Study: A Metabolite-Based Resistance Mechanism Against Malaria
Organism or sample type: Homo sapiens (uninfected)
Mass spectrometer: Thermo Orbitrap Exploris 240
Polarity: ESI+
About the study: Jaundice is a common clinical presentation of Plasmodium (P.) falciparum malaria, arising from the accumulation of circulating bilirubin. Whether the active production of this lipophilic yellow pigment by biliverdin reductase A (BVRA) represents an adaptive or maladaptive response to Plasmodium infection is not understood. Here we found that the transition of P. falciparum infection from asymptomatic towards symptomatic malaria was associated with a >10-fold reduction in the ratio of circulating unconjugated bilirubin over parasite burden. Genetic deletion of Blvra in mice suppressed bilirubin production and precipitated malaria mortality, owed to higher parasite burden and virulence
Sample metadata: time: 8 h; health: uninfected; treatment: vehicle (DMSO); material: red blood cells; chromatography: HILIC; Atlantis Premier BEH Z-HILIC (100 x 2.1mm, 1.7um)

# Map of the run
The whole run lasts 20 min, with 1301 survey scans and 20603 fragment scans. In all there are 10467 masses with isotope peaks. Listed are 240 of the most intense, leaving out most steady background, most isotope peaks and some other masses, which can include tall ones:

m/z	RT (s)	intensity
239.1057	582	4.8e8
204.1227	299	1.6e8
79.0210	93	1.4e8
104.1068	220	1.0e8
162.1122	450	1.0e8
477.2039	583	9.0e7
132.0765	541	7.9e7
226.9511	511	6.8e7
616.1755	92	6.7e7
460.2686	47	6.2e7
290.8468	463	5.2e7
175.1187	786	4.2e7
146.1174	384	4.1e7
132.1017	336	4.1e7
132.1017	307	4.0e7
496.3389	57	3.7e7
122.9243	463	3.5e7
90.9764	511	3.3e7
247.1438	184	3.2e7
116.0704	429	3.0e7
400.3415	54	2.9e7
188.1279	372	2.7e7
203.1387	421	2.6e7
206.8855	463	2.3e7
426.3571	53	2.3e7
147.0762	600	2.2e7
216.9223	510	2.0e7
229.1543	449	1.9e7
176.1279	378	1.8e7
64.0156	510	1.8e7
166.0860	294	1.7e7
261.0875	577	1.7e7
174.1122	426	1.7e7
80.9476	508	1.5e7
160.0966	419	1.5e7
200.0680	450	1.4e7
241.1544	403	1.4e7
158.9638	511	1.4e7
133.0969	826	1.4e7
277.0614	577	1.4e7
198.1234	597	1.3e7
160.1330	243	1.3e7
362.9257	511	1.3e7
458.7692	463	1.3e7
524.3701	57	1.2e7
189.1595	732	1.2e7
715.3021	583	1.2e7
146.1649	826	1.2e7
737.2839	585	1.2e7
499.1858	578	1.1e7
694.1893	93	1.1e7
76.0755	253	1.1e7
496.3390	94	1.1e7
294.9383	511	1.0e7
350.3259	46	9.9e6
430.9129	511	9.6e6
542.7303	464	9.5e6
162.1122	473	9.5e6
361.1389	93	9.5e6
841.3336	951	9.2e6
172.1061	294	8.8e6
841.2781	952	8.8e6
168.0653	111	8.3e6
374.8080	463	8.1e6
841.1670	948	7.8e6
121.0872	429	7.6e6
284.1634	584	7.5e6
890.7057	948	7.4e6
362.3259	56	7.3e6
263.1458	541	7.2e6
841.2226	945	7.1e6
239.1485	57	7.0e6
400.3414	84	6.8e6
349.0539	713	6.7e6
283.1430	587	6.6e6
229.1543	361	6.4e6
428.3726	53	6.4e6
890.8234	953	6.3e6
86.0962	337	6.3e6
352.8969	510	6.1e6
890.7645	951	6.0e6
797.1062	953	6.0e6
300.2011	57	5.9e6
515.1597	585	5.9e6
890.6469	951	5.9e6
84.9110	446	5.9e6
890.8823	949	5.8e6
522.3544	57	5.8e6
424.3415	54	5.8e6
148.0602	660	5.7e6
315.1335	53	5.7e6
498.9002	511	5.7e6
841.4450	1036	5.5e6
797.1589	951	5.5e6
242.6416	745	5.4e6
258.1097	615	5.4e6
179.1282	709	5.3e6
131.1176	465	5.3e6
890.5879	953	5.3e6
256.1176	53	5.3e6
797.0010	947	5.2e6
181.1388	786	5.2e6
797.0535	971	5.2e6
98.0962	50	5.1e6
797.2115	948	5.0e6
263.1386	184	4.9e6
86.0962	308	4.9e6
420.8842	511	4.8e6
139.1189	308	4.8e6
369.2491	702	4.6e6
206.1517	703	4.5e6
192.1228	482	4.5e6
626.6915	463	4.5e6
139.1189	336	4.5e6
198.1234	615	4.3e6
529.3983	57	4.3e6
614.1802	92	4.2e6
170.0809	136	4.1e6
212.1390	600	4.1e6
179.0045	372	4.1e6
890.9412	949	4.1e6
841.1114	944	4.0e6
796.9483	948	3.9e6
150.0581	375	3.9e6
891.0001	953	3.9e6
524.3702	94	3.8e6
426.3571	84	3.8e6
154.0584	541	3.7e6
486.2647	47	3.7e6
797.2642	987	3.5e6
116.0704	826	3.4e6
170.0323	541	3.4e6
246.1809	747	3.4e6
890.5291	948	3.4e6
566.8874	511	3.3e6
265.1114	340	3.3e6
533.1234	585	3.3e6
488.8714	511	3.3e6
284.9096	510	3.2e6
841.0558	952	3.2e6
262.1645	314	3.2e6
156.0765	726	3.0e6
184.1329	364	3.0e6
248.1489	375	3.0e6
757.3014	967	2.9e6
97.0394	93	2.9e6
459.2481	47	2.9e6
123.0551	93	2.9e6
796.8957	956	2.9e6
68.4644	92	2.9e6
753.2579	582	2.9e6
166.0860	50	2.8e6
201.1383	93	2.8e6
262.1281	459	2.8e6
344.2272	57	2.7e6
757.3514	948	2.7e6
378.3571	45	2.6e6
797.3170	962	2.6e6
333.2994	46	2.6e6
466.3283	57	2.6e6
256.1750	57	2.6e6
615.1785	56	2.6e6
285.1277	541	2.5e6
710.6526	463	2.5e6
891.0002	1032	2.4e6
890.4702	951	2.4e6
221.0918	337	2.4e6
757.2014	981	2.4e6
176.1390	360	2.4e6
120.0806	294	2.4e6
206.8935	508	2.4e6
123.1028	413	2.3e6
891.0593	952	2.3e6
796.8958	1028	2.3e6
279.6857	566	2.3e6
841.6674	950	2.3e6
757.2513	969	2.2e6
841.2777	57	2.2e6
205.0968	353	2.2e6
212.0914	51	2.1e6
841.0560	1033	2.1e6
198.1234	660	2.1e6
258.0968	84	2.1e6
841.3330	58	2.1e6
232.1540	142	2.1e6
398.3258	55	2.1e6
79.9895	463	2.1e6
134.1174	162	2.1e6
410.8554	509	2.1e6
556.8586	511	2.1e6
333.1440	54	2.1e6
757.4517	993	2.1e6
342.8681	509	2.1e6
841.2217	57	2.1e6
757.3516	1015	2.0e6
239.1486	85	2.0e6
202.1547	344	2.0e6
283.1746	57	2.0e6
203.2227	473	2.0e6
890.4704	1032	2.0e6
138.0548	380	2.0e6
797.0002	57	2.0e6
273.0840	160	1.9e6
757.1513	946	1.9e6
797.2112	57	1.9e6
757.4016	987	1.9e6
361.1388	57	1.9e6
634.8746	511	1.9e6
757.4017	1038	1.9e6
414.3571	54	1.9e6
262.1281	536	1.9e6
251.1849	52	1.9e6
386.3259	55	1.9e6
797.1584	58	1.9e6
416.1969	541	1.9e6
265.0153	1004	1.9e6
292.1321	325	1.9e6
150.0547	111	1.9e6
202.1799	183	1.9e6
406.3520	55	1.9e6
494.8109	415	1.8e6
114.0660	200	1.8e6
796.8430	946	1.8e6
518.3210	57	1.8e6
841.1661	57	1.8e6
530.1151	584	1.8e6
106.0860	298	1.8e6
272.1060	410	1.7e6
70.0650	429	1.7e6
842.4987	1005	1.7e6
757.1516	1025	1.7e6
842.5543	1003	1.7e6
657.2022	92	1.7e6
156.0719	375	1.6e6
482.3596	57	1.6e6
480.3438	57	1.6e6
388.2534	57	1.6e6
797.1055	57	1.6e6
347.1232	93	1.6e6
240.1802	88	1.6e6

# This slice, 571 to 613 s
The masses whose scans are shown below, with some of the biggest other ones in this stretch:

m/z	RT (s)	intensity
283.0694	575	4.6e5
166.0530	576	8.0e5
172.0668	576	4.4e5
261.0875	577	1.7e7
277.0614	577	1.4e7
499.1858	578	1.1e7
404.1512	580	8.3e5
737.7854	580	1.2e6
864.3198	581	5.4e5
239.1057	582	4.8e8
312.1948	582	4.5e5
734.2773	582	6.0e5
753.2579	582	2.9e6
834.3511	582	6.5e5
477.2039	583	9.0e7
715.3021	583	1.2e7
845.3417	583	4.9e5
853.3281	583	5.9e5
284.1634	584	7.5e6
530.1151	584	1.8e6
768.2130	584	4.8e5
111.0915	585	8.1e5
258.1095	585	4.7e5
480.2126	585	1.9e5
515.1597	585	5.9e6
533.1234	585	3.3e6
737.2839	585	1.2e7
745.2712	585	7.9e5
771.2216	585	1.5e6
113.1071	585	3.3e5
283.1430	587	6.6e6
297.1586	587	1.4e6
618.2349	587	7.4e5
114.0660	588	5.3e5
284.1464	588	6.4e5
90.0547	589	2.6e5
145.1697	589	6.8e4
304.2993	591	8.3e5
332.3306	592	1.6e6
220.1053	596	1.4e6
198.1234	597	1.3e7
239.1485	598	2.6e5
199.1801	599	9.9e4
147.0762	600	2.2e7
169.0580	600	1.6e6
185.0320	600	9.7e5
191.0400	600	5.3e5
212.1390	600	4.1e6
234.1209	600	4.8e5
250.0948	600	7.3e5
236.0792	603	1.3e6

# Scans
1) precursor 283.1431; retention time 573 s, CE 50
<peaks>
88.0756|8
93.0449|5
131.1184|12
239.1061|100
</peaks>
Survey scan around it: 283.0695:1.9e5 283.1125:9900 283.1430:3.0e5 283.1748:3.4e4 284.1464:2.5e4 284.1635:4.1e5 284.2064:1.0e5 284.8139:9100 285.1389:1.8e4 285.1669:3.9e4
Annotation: Formula candidates: C17H19N2O2+ 0.30. By mass alone: 88.0756 C4H10NO+.

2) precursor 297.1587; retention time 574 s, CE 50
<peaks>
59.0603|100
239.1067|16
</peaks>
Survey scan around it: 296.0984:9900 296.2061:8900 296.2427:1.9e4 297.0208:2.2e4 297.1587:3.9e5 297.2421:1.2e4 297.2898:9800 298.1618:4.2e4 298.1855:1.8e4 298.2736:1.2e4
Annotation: Best ion formula, uncertain: C18H21N2O2+. A better scan would help confirm this.
Peak formulas, by exact mass:
  59.0603 = C2H7N2+
  239.1067 = C16H15O2+

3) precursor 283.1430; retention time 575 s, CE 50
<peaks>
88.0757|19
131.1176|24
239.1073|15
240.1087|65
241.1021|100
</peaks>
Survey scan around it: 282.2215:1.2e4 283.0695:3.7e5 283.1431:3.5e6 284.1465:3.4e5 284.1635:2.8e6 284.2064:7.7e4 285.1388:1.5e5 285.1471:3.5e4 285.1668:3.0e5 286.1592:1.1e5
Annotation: By mass alone: 131.1176 C6H15N2O+, 88.0757 C4H10NO+.

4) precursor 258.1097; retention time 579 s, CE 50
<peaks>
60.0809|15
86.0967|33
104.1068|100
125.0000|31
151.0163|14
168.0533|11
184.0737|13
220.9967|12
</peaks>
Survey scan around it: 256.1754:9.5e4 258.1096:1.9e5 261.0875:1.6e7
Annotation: C8H20NO6P, seen as [M+H]+. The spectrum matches Glycero-3-phosphocholine, C[N+](C)(C)CCOP(=O)([O-])OCC(O)CO (MSI level 2). Class: Lipids and lipid-like molecules > Glycerophospholipids.
Peak formulas, by exact mass:
  60.0809 = C3H10N+
  86.0967 = C5H12N+
  104.1068 = C5H14NO+
  125.0000 = C2H6O4P+
  184.0737 = C5H15NO4P+

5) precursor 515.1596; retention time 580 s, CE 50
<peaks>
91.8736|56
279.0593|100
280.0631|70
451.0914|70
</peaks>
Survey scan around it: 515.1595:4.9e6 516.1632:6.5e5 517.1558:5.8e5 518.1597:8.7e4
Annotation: Ion formula C16H36KN4O8S2+; adduct and structure open. Another ion of the same compound would help confirm this.
Peak formulas, by exact mass:
  280.0631 = C13H14NO4S+

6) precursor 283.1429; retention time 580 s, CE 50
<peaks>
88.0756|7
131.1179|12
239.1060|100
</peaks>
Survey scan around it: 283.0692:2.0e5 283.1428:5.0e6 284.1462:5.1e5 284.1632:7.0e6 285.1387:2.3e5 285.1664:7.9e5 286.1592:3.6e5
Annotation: Formula candidates: C17H19N2O2+ 0.23; C9H23N4O4S+ 0.08. By mass alone: 131.1179 C6H15N2O+, 88.0756 C4H10NO+.

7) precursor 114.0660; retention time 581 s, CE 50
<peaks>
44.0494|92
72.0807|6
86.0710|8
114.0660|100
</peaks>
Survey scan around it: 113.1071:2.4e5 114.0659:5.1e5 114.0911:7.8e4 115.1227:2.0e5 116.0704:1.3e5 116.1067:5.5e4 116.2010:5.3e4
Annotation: Likely Creatinine, CN1CC(=O)NC1=N (C4H7N3O, [M+H]+). Likely class: Carboxylic acids and derivatives.
Peak formulas, by exact mass:
  44.0494 = C2H6N+
  86.0710 = C3H8N3+
  114.0660 = precursor
Chance of each structure for C4H7N3O [M+H]+:
  Creatinine, CN1CC(=O)NC1=N (0.86)
  not listed (0.14)

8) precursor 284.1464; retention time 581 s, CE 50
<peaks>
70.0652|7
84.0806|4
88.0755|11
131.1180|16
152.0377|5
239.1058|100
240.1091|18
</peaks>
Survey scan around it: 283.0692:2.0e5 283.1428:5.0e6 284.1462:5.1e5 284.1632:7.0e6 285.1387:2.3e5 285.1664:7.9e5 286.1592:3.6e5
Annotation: By mass alone: 131.1180 C6H15N2O+, 88.0755 C4H10NO+, 70.0652 C4H8N+. The spectrum may be mixed.

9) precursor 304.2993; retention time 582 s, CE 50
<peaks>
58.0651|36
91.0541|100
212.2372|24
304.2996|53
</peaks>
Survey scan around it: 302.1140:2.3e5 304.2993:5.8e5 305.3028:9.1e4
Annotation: [M]+ of C21H38N: Benzododecinium, CCCCCCCCCCCC[N+](C)(C)Cc1ccccc1, or an isomer much like it. Likely class: Benzene and substituted derivatives.
Peak formulas, by exact mass:
  58.0651 = C3H8N+
  91.0541 = C7H7+
  212.2372 = C14H30N+
  304.2996 = precursor

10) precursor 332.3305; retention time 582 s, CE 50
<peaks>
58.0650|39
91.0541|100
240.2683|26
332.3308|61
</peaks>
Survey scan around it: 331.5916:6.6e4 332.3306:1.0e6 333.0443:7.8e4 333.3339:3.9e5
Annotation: Ion formula C23H42N+; adduct and structure open. Likely class: Benzene and substituted derivatives.
Peak formulas, by exact mass:
  58.0650 = C3H8N+
  91.0541 = C7H7+
  240.2683 = C16H34N+
  332.3308 = precursor

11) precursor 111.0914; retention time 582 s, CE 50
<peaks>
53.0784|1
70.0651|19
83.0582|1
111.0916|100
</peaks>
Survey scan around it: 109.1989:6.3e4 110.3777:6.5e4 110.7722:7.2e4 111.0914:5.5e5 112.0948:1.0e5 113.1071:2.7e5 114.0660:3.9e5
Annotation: Ion formula C6H11N2+; adduct and structure open.
Peak formulas, by exact mass:
  70.0651 = C4H8N+
  111.0916 = precursor

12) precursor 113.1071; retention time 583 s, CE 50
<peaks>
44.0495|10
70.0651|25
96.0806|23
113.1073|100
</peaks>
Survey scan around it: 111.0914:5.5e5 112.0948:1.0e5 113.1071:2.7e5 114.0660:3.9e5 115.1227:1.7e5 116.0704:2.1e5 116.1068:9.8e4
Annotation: Ion formula C6H13N2+; adduct and structure open.
Peak formulas, by exact mass:
  44.0495 = C2H6N+
  70.0651 = C4H8N+
  96.0806 = C6H10N+
  113.1073 = precursor
Chance of each structure for C6H12N2 [M+H]+:
  2,4,5-trimethyl-2,3-dihydro-1H-imidazole, CC1=C(C)NC(C)N1 (0.06)
  5,6-dimethyl-1,2,3,6-tetrahydropyrazine, CC1=NCCNC1C (0.06)
  1,2,3,6,7,8-hexahydro-1,4-diazocine, C1=NCCNCCC1 (0.06)
  1-[(2R)-pyrrolidin-2-yl]ethanimine, CC(=N)C1CCCN1 (0.03)
  not listed (0.79)

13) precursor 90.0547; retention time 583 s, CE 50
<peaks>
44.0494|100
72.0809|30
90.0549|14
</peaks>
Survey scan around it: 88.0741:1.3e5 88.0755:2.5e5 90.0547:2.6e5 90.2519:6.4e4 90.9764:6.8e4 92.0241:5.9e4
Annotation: Ion C3H8NO2+, likely [M+H]+ of C3H7NO2; structure open. Likely class: Carboxylic acids and derivatives.
Peak formulas, by exact mass:
  44.0494 = C2H6N+
  90.0549 = precursor
Chance of each structure for C3H7NO2 [M+H]+:
  Alanine, CC(N)C(=O)O (0.26)
  Sarcosine, CNCC(=O)O (0.13)
  not listed (0.61)

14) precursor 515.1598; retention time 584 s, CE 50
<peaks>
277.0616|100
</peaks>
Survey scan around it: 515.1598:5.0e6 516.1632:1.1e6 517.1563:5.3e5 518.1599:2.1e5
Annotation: Ion formula C16H36KN4O8S2+; adduct and structure open. Another ion of the same compound would help confirm this.

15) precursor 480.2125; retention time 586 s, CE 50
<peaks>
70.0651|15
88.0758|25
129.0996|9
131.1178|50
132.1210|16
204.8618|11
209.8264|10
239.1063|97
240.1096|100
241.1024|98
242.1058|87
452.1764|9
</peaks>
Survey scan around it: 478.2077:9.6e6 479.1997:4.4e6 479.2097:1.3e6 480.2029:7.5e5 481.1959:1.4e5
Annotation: By mass alone: 131.1178 C6H15N2O+, 88.0758 C4H10NO+, 70.0651 C4H8N+. The spectrum may be mixed.

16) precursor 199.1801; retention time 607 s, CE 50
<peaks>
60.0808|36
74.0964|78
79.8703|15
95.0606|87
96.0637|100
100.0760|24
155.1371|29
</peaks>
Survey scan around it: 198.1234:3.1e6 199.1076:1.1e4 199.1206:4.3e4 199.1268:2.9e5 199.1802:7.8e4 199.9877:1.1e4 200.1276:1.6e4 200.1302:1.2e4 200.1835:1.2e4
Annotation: Best ion formula, uncertain: C11H23N2O+. The spectrum may be mixed.
Peak formulas, by exact mass:
  60.0808 = C3H10N+
  74.0964 = C4H12N+
  95.0606 = C5H7N2+
  100.0760 = C5H10NO+

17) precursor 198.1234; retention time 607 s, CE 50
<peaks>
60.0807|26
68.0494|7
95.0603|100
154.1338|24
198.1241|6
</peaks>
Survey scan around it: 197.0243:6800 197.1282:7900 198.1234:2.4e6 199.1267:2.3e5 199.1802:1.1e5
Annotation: Likely Hercynine, C[N+](C)(C)C(Cc1cnc[nH]1)C(=O)[O-] (C9H15N3O2, [M+H]+). Likely class: Carboxylic acids and derivatives.
Peak formulas, by exact mass:
  60.0807 = C3H10N+ protonated trimethylamine
  68.0494 = C4H6N+
  95.0603 = C5H7N2+
  154.1338 = C8H16N3+
  198.1241 = precursor
Chance of each structure for C9H15N3O2 [M+H]+:
  Hercynine, C[N+](C)(C)C(Cc1cnc[nH]1)C(=O)[O-] (0.71)
  not listed (0.29)

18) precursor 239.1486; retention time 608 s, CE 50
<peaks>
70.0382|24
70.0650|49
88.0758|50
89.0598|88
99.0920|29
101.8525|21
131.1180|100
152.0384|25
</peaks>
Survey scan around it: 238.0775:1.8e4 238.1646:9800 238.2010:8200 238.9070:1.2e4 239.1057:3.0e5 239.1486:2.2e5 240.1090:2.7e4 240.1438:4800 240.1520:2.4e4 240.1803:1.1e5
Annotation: By mass alone: 131.1180 C6H15N2O+, 99.0920 C5H11N2+, 89.0598 C4H9O2+, 88.0758 C4H10NO+, 70.0650 C4H8N+. The spectrum may be mixed.

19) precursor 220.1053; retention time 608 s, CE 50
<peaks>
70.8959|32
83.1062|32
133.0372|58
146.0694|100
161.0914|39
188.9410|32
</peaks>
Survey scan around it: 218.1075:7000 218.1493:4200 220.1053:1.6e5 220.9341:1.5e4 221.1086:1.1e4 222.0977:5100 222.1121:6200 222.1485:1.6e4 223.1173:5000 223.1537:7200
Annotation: Elutes with scan 17, and the two masses fit one molecule, C9H15N3O2, as [M+H]+ there and [M+Na]+ here. So this ion is probably C9H15N3NaO2+.
Peak formulas, by exact mass:
  133.0372 = C5H6N2NaO+
  146.0694 = C6H9N3Na+

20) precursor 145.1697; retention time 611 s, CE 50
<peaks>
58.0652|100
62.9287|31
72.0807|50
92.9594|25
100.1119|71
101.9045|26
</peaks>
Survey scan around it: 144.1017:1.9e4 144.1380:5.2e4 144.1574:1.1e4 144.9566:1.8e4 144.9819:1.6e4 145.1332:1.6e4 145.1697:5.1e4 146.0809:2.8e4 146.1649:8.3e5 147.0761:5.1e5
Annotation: Ion C8H21N2+, likely [M+H]+ of C8H20N2; structure open. Likely class: Organonitrogen compounds. The spectrum may be mixed.
Peak formulas, by exact mass:
  58.0652 = C3H8N+
  72.0807 = C4H10N+
  100.1119 = C6H14N+

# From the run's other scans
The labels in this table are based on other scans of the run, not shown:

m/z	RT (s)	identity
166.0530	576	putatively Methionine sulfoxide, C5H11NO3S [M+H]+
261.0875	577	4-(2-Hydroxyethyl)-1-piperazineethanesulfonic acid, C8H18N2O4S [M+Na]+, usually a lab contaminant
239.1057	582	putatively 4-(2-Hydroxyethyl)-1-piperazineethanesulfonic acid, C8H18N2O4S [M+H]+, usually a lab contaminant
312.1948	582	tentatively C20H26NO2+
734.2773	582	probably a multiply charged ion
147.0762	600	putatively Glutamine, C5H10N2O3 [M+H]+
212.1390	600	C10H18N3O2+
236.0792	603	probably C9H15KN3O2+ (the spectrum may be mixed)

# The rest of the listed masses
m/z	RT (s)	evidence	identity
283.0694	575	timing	probably [M+2Na-H]+ of the molecule that gives 261.0875 (C8H18N2O4S), usually a lab contaminant
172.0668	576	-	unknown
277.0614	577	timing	probably [M+K]+ of the molecule that gives 261.0875 (C8H18N2O4S), usually a lab contaminant
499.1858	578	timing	probably [2M+Na]+ of the molecule that gives 261.0875 (C8H18N2O4S), usually a lab contaminant
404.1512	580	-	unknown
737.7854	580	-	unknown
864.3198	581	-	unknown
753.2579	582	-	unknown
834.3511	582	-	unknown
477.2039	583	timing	probably [2M+H]+ of the molecule that gives 239.1057 (C8H18N2O4S), usually a lab contaminant
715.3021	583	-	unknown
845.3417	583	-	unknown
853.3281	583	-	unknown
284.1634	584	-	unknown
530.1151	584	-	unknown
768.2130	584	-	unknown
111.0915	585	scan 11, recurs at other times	C6H11N2+ (perhaps background, or a peak's tail)
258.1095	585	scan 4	putatively Glycero-3-phosphocholine, C8H20NO6P [M+H]+
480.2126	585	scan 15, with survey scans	probably an isotope peak of 477.2039
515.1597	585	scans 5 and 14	probably C16H36KN4O8S2+
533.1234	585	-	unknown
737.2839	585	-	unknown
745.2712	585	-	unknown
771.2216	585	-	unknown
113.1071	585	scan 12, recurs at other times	C6H13N2+ (perhaps background, or a peak's tail)
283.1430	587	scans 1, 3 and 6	unknown
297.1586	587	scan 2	tentatively C18H21N2O2+
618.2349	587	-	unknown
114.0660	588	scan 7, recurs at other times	likely Creatinine, C4H7N3O [M+H]+ (perhaps background, or a peak's tail)
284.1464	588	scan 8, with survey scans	probably an isotope peak of 283.1430
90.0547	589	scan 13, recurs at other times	probably C3H7NO2 [M+H]+ (perhaps background, or a peak's tail)
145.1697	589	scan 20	probably C8H20N2 [M+H]+ (the spectrum may be mixed)
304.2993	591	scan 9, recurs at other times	Benzododecinium or an isomer, C21H38N [M]+, usually a lab contaminant (perhaps background, or a peak's tail)
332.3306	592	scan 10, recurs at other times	C23H42N+ (perhaps background, or a peak's tail)
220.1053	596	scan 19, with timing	probably [M+Na]+ of the molecule that gives 198.1234 (likely Hercynine)
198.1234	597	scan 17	likely Hercynine, C9H15N3O2 [M+H]+
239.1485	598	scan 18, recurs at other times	unknown (perhaps background, or a peak's tail)
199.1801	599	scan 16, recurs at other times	tentatively C11H23N2O+ (the spectrum may be mixed) (perhaps background, or a peak's tail)
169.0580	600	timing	probably [M+Na]+ of the molecule that gives 147.0762 (putatively Glutamine)
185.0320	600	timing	probably [M+K]+ of the molecule that gives 147.0762 (putatively Glutamine)
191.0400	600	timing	probably [M+2Na-H]+ of the molecule that gives 147.0762 (putatively Glutamine)
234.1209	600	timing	probably [M+Na]+ of the molecule that gives 212.1390 (C10H17N3O2)
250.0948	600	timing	probably [M+K]+ of the molecule that gives 212.1390 (C10H17N3O2)

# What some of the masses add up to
- At 577 s, 4 masses probably come from one molecule, 4-(2-Hydroxyethyl)-1-piperazineethanesulfonic acid (C8H18N2O4S), usually a lab contaminant: 261.0875 [M+Na]+, 277.0614 [M+K]+, 283.0694 [M+2Na-H]+ and 499.1858 [2M+Na]+.
- At 582 s, 2 masses probably come from one molecule, putatively 4-(2-Hydroxyethyl)-1-piperazineethanesulfonic acid (C8H18N2O4S), usually a lab contaminant: 239.1057 [M+H]+ and 477.2039 [2M+H]+.
- At 597 s, 2 masses probably come from one molecule, likely Hercynine (C9H15N3O2): 198.1234 [M+H]+ and 220.1053 [M+Na]+.
- At 600 s, 4 masses probably come from one molecule, putatively Glutamine (C5H10N2O3): 147.0762 [M+H]+, 169.0580 [M+Na]+, 185.0320 [M+K]+ and 191.0400 [M+2Na-H]+.
- At 600 s, 3 masses probably come from one molecule, C10H17N3O2: 212.1390 [M+H]+, 234.1209 [M+Na]+ and 250.0948 [M+K]+.